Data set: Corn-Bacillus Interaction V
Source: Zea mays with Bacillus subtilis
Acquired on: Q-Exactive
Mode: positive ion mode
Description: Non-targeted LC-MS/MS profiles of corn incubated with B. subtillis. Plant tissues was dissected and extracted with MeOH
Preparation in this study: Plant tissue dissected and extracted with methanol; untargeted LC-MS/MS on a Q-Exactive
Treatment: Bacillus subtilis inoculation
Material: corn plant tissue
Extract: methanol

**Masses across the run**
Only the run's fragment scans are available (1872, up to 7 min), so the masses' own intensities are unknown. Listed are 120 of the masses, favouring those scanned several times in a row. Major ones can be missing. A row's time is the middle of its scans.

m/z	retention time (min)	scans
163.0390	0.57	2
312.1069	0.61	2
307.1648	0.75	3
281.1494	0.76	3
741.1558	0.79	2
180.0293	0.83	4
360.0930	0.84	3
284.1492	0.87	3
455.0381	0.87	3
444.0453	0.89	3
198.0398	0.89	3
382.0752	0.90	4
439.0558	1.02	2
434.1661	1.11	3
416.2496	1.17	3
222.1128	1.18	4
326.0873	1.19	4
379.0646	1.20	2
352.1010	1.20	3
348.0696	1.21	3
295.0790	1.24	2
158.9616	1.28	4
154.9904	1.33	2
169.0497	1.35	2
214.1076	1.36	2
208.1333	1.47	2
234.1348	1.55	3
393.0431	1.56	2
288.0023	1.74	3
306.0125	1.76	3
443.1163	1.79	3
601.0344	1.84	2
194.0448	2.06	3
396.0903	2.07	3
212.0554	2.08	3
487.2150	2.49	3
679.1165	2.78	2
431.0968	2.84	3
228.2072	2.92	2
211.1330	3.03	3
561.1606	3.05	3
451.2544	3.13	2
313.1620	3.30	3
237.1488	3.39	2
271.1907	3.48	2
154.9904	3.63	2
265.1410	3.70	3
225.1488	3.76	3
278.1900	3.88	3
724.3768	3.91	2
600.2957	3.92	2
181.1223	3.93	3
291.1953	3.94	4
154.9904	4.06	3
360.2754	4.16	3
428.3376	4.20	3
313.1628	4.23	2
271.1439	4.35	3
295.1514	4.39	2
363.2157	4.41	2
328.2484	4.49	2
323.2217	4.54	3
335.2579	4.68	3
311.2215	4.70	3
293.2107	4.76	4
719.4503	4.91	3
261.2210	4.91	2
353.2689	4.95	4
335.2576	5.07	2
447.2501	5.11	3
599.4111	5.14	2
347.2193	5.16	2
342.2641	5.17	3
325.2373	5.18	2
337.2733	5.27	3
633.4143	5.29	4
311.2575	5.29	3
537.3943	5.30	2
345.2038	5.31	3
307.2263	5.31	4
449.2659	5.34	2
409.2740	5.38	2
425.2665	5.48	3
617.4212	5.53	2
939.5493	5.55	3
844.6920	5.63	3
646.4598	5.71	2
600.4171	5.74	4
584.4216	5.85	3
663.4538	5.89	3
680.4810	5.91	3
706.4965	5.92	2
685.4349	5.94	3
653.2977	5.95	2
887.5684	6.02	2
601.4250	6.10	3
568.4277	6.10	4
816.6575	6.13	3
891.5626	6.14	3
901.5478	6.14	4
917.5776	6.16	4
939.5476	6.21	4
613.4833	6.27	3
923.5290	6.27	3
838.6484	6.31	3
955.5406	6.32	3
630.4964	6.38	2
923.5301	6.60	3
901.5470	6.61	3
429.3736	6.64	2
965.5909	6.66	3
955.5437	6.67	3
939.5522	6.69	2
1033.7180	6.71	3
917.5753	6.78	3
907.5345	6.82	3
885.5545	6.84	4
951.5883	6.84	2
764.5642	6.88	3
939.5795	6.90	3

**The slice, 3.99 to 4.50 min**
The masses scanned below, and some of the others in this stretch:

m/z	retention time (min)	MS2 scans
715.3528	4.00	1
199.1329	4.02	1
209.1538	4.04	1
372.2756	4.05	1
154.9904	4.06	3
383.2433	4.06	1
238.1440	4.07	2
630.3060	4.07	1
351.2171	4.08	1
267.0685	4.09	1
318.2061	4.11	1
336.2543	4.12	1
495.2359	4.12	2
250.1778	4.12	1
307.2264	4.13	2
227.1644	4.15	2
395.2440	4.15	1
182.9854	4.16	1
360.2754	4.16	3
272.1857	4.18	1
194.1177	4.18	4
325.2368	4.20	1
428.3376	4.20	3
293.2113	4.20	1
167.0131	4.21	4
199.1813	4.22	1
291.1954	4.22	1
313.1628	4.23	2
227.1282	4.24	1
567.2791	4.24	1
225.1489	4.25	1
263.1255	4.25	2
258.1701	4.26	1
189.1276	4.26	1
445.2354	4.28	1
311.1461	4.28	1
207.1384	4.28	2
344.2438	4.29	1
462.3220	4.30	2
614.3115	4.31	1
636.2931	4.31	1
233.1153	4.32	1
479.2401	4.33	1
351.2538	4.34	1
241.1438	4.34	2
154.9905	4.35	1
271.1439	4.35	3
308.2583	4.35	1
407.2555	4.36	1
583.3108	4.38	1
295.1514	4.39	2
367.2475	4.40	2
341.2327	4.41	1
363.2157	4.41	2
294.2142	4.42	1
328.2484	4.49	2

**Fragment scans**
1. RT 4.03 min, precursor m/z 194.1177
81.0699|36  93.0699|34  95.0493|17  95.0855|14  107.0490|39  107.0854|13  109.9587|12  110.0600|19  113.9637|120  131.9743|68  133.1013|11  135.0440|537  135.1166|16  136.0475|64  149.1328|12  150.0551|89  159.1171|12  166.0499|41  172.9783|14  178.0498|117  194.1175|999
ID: Ion C11H16NO2+, likely [M+H]+ of C11H15NO2; structure open. (p = 0.73).
Fragment ions:
  194.1175: precursor
  150.0551: C8H8NO2+ (C3H8 lost)
  135.0440: C8H7O2+ (C3H9N lost)
  107.0490: C7H7O+ (C4H9NO lost)
  93.0699: C7H9+
  81.0699: C6H9+

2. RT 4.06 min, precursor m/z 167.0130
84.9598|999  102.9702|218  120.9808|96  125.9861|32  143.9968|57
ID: Likely inorganic or metal-containing ion. (p = 0.80)

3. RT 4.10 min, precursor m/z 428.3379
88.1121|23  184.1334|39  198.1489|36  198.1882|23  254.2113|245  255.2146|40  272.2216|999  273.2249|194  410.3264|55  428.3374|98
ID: Best ion formula, uncertain: C24H46NO5+. A better scan would help confirm this. (p = 0.84).
Fragment ions:
  428.3374: precursor
  410.3264: C24H44NO4+ (H2O lost)
  272.2216: C15H30NO3+
  254.2113: C15H28NO2+

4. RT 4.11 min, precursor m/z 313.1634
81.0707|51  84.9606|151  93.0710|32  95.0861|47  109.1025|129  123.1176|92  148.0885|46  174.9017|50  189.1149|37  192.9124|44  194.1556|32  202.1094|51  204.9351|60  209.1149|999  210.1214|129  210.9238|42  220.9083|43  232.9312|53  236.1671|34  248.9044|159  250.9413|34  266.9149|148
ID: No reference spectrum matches. Formula: undetermined. Small ions: 123.1176 C9H15+, 81.0707 C6H9+.

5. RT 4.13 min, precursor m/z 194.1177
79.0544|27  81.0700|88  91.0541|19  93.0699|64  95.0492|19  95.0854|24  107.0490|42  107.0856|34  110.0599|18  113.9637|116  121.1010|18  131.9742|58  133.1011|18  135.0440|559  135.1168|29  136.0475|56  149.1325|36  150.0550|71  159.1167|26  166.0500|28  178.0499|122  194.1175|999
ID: Ion C11H16NO2+, likely [M+H]+ of C11H15NO2; structure open. (p = 0.71).
Fragment ions:
  194.1175: precursor
  150.0550: C8H8NO2+ (C3H8 lost)
  135.1168: C10H15+ (CHNO2 lost)
  135.0440: C8H7O2+ (C3H9N lost)
  107.0856: C8H11+ (C3H5NO2 lost)
  107.0490: C7H7O+ (C4H9NO lost)
  95.0854: C7H11+ (C4H5NO2 lost)
  93.0699: C7H9+
  81.0700: C6H9+
  79.0544: C6H7+

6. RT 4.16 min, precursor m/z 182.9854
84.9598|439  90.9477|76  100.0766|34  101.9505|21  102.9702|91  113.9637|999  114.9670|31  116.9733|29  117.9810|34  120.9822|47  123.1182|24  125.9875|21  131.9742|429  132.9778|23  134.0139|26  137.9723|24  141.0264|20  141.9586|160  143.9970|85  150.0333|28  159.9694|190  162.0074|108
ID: Likely inorganic or metal-containing ion. (p = 0.80)

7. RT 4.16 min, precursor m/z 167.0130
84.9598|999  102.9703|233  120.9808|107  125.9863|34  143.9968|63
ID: Likely inorganic or metal-containing ion. (p = 0.80)

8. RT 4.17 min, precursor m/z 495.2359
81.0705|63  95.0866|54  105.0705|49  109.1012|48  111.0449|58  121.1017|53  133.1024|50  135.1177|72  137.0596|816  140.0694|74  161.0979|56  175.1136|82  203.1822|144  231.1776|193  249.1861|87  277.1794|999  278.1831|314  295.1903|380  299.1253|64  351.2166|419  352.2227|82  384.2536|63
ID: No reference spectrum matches. Formula: undetermined. Small ions: 135.1177 C10H15+, 121.1017 C9H13+, 111.0449 C6H7O2+, 81.0705 C6H9+.

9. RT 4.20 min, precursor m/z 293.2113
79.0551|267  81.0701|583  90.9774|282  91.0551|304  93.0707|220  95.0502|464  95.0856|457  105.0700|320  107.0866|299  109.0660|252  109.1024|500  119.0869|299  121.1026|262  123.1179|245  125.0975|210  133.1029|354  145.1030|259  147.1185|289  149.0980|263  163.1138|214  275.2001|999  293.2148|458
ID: Ion formula C18H29O3+; adduct and structure open. A better scan would help confirm this.

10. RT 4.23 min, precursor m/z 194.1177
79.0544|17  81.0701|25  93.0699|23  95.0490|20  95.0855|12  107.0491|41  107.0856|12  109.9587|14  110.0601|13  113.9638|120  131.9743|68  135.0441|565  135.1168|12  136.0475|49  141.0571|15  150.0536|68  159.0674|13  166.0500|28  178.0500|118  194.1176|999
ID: Best ion formula, uncertain: C11H16NO2+. (p = 0.79).
Fragment ions:
  194.1176: precursor
  135.0441: C8H7O2+ (C3H9N lost)
  107.0491: C7H7O+ (C4H9NO lost)
  93.0699: C7H9+
  81.0701: C6H9+

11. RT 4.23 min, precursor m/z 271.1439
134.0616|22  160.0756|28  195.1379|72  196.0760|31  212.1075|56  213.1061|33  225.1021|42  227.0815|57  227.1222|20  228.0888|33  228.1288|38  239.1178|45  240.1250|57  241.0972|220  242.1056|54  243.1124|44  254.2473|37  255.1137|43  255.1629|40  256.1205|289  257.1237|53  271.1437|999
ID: Best ion formula, uncertain: C16H19N2O2+. A better scan would help confirm this. (p = 0.64).
Fragment ions:
  271.1437: precursor
  256.1205: C15H16N2O2+•
  255.1137: C15H15N2O2+ (CH4 lost)
  243.1124: C14H15N2O2+ (C2H4 lost)
  242.1056: C14H14N2O2+•
  241.0972: C14H13N2O2+ (C2H6 lost)
  240.1250: C15H16N2O+•
  239.1178: C15H15N2O+ (CH4O lost)
  228.0888: C13H12N2O2+•
  227.0815: C13H11N2O2+ (C3H8 lost)
  225.1021: C14H13N2O+ (C2H6O lost)
  212.1075: C14H14NO+ (C2H5NO lost)
  196.0760: C13H10NO+ (C3H9NO lost)
  160.0756: C10H10NO+

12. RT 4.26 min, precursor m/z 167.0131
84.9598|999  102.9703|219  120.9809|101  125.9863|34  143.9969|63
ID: Likely inorganic or metal-containing ion. (p = 0.80)

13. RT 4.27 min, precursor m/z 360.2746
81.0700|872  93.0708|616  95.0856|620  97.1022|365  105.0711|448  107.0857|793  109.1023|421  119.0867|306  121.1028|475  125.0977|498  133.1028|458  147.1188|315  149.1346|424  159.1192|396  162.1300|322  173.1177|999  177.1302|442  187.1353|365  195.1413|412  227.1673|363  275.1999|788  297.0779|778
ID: Ion formula C19H38NO5+; adduct and structure open. A better scan would help confirm this.

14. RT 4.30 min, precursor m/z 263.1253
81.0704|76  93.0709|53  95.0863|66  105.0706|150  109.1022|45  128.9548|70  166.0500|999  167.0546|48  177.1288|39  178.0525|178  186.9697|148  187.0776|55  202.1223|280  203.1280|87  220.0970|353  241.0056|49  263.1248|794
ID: Ion formula C13H20NaO4+; adduct and structure open. Another ion of the same compound would help confirm this. Much of the strong signal is not assigned to this ion.

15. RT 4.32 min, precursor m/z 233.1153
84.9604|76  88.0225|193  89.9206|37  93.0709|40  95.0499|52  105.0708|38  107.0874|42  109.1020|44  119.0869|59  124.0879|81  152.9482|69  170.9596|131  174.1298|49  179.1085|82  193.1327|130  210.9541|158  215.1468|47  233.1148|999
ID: Ion formula C12H18NaO3+; adduct and structure open. Another ion of the same compound would help confirm this.

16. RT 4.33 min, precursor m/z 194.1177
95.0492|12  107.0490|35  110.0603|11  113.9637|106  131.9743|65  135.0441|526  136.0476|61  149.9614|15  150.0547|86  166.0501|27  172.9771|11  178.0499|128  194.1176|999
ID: Ion C11H16NO2+, likely [M+H]+ of C11H15NO2; structure open. (p = 0.74).
Fragment ions:
  194.1176: precursor
  150.0547: C8H8NO2+ (C3H8 lost)
  135.0441: C8H7O2+ (C3H9N lost)
  107.0490: C7H7O+ (C4H9NO lost)

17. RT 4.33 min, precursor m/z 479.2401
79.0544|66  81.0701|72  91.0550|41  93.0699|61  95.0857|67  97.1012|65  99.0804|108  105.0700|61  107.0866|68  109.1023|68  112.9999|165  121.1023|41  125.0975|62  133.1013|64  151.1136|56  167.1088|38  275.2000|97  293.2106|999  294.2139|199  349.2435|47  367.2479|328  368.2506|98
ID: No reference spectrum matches. Formula: undetermined. Small ions: 133.1013 C10H13+, 105.0700 C8H9+, 97.1012 C7H13+, 95.0857 C7H11+, 93.0699 C7H9+, 81.0701 C6H9+, 79.0544 C6H7+.

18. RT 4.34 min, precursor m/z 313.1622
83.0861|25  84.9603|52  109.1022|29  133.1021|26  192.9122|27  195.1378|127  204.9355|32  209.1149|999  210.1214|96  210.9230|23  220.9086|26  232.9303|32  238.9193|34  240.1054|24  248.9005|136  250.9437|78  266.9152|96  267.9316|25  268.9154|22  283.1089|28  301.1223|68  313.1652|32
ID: Best ion formula, uncertain: C14H26NaO6+. Another ion of the same compound would help confirm this. (p = 0.73).
Fragment ions:
  313.1652: precursor
  209.1149: C10H18NaO3+
  195.1378: C12H19O2+

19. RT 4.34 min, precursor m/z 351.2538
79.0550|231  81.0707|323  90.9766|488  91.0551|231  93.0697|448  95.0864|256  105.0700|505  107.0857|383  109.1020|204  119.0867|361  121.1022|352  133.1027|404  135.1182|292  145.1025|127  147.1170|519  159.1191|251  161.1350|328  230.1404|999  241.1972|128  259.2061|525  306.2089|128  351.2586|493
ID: Ion formula C21H35O4+; adduct and structure open.

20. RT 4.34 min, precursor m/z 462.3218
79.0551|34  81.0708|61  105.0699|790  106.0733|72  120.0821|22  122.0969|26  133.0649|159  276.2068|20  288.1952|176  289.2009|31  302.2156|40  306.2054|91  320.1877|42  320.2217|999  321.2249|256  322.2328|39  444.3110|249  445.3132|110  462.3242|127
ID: Best ion formula, uncertain: C27H44NO5+. A better scan would help confirm this. (p = 0.76).
Fragment ions:
  462.3242: precursor
  444.3110: C27H42NO4+ (H2O lost)
  320.2217: C19H30NO3+
  306.2054: C18H28NO3+
  288.1952: C18H26NO2+
  133.0649: C9H9O+
  105.0699: C8H9+
  81.0708: C6H9+

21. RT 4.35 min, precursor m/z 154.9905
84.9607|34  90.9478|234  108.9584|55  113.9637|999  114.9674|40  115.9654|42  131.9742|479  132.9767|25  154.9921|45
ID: Likely inorganic or metal-containing ion. (p = 0.80)

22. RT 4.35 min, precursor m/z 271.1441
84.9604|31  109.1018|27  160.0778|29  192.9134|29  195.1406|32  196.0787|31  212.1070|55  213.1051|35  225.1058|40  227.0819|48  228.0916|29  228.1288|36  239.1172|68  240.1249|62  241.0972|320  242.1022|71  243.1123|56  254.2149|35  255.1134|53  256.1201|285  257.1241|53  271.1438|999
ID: Ion C16H19N2O2+, likely [M+H]+ of C16H18N2O2; structure open. A better scan would help confirm this. (p = 0.85).
Fragment ions:
  271.1438: precursor
  256.1201: C15H16N2O2+•
  255.1134: C15H15N2O2+ (CH4 lost)
  243.1123: C14H15N2O2+ (C2H4 lost)
  241.0972: C14H13N2O2+ (C2H6 lost)
  240.1249: C15H16N2O+•
  239.1172: C15H15N2O+ (CH4O lost)
  227.0819: C13H11N2O2+ (C3H8 lost)
  212.1070: C14H14NO+ (C2H5NO lost)
  109.1018: C8H13+

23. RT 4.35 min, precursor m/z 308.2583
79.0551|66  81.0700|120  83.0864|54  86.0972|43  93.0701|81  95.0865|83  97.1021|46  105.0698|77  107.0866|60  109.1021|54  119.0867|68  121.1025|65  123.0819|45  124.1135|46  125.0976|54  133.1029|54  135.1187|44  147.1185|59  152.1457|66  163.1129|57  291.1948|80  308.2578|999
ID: Best ion formula, uncertain: C19H34NO2+. A better scan would help confirm this.

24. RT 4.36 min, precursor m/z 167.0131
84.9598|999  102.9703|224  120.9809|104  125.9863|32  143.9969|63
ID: Likely inorganic or metal-containing ion. (p = 0.80)

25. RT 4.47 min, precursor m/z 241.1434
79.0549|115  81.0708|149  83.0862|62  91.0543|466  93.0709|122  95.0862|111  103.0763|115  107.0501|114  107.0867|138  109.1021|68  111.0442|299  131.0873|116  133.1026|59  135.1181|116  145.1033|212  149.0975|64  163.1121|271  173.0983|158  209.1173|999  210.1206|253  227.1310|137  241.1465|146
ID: Ion C13H21O4+, likely [M+H]+ of C13H20O4; structure open. A better scan would help confirm this. (p = 0.88).
Fragment ions:
  209.1173: C12H17O3+ (CH4O lost)
  163.1121: C11H15O+ (C2H6O3 lost)
  111.0442: C6H7O2+
  109.1021: C8H13+
  107.0501: C7H7O+
  103.0763: C5H11O2+
  95.0862: C7H11+
  93.0709: C7H9+
  91.0543: C7H7+
  83.0862: C6H11+
  81.0708: C6H9+
  79.0549: C6H7+

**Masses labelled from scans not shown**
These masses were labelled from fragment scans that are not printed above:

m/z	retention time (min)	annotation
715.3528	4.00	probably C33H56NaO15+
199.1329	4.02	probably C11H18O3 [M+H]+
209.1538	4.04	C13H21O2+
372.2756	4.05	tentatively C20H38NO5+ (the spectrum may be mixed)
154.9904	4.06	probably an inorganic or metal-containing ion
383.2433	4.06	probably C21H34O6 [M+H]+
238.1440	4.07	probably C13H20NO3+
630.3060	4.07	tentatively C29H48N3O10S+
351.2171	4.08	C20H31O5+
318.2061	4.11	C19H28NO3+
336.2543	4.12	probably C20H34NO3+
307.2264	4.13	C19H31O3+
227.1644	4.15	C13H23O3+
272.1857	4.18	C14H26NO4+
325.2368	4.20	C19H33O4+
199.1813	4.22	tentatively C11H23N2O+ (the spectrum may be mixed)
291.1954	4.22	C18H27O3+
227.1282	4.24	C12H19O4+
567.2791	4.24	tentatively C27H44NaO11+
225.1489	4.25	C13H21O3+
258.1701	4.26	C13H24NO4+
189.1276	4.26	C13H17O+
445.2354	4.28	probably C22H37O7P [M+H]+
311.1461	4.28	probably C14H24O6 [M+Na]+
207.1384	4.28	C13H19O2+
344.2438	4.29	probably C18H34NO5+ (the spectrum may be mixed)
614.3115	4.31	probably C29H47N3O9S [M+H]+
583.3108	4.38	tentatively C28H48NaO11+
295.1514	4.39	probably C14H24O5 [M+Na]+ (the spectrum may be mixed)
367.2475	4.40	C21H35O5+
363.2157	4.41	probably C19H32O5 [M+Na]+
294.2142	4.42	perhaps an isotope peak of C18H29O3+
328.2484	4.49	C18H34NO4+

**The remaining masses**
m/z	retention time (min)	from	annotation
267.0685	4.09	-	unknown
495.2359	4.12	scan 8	unknown
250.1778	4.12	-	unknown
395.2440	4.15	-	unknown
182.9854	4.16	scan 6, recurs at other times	probably an inorganic or metal-containing ion (perhaps background, or a peak's tail)
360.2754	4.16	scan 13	probably C19H38NO5+
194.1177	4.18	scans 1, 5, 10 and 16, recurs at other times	probably C11H15NO2 [M+H]+ (perhaps background, or a peak's tail)
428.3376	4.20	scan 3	tentatively C24H46NO5+
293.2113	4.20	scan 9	probably C18H29O3+
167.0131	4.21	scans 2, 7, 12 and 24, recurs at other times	probably an inorganic or metal-containing ion (perhaps background, or a peak's tail)
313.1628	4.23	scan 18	tentatively C14H26NaO6+
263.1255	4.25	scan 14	probably C13H20NaO4+ (the spectrum may be mixed)
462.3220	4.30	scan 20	tentatively C27H44NO5+
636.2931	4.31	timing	probably [M+Na]+ of the molecule that gives 614.3115 (C29H47N3O9S)
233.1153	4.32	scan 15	probably C12H18NaO3+
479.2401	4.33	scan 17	unknown
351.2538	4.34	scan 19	probably C21H35O4+
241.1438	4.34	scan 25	probably C13H20O4 [M+H]+
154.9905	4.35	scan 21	probably an inorganic or metal-containing ion
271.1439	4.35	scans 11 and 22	probably C16H18N2O2 [M+H]+
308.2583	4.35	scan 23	tentatively C19H34NO2+
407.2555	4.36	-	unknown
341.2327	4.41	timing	probably [M+H]+ of the molecule that gives 363.2157 (C19H32O5)

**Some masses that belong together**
- At 4.31 min, 2 masses probably come from one molecule, C29H47N3O9S: 614.3115 [M+H]+ and 636.2931 [M+Na]+.
- At 4.41 min, 2 masses probably come from one molecule, C19H32O5: 363.2157 [M+Na]+ and 341.2327 [M+H]+.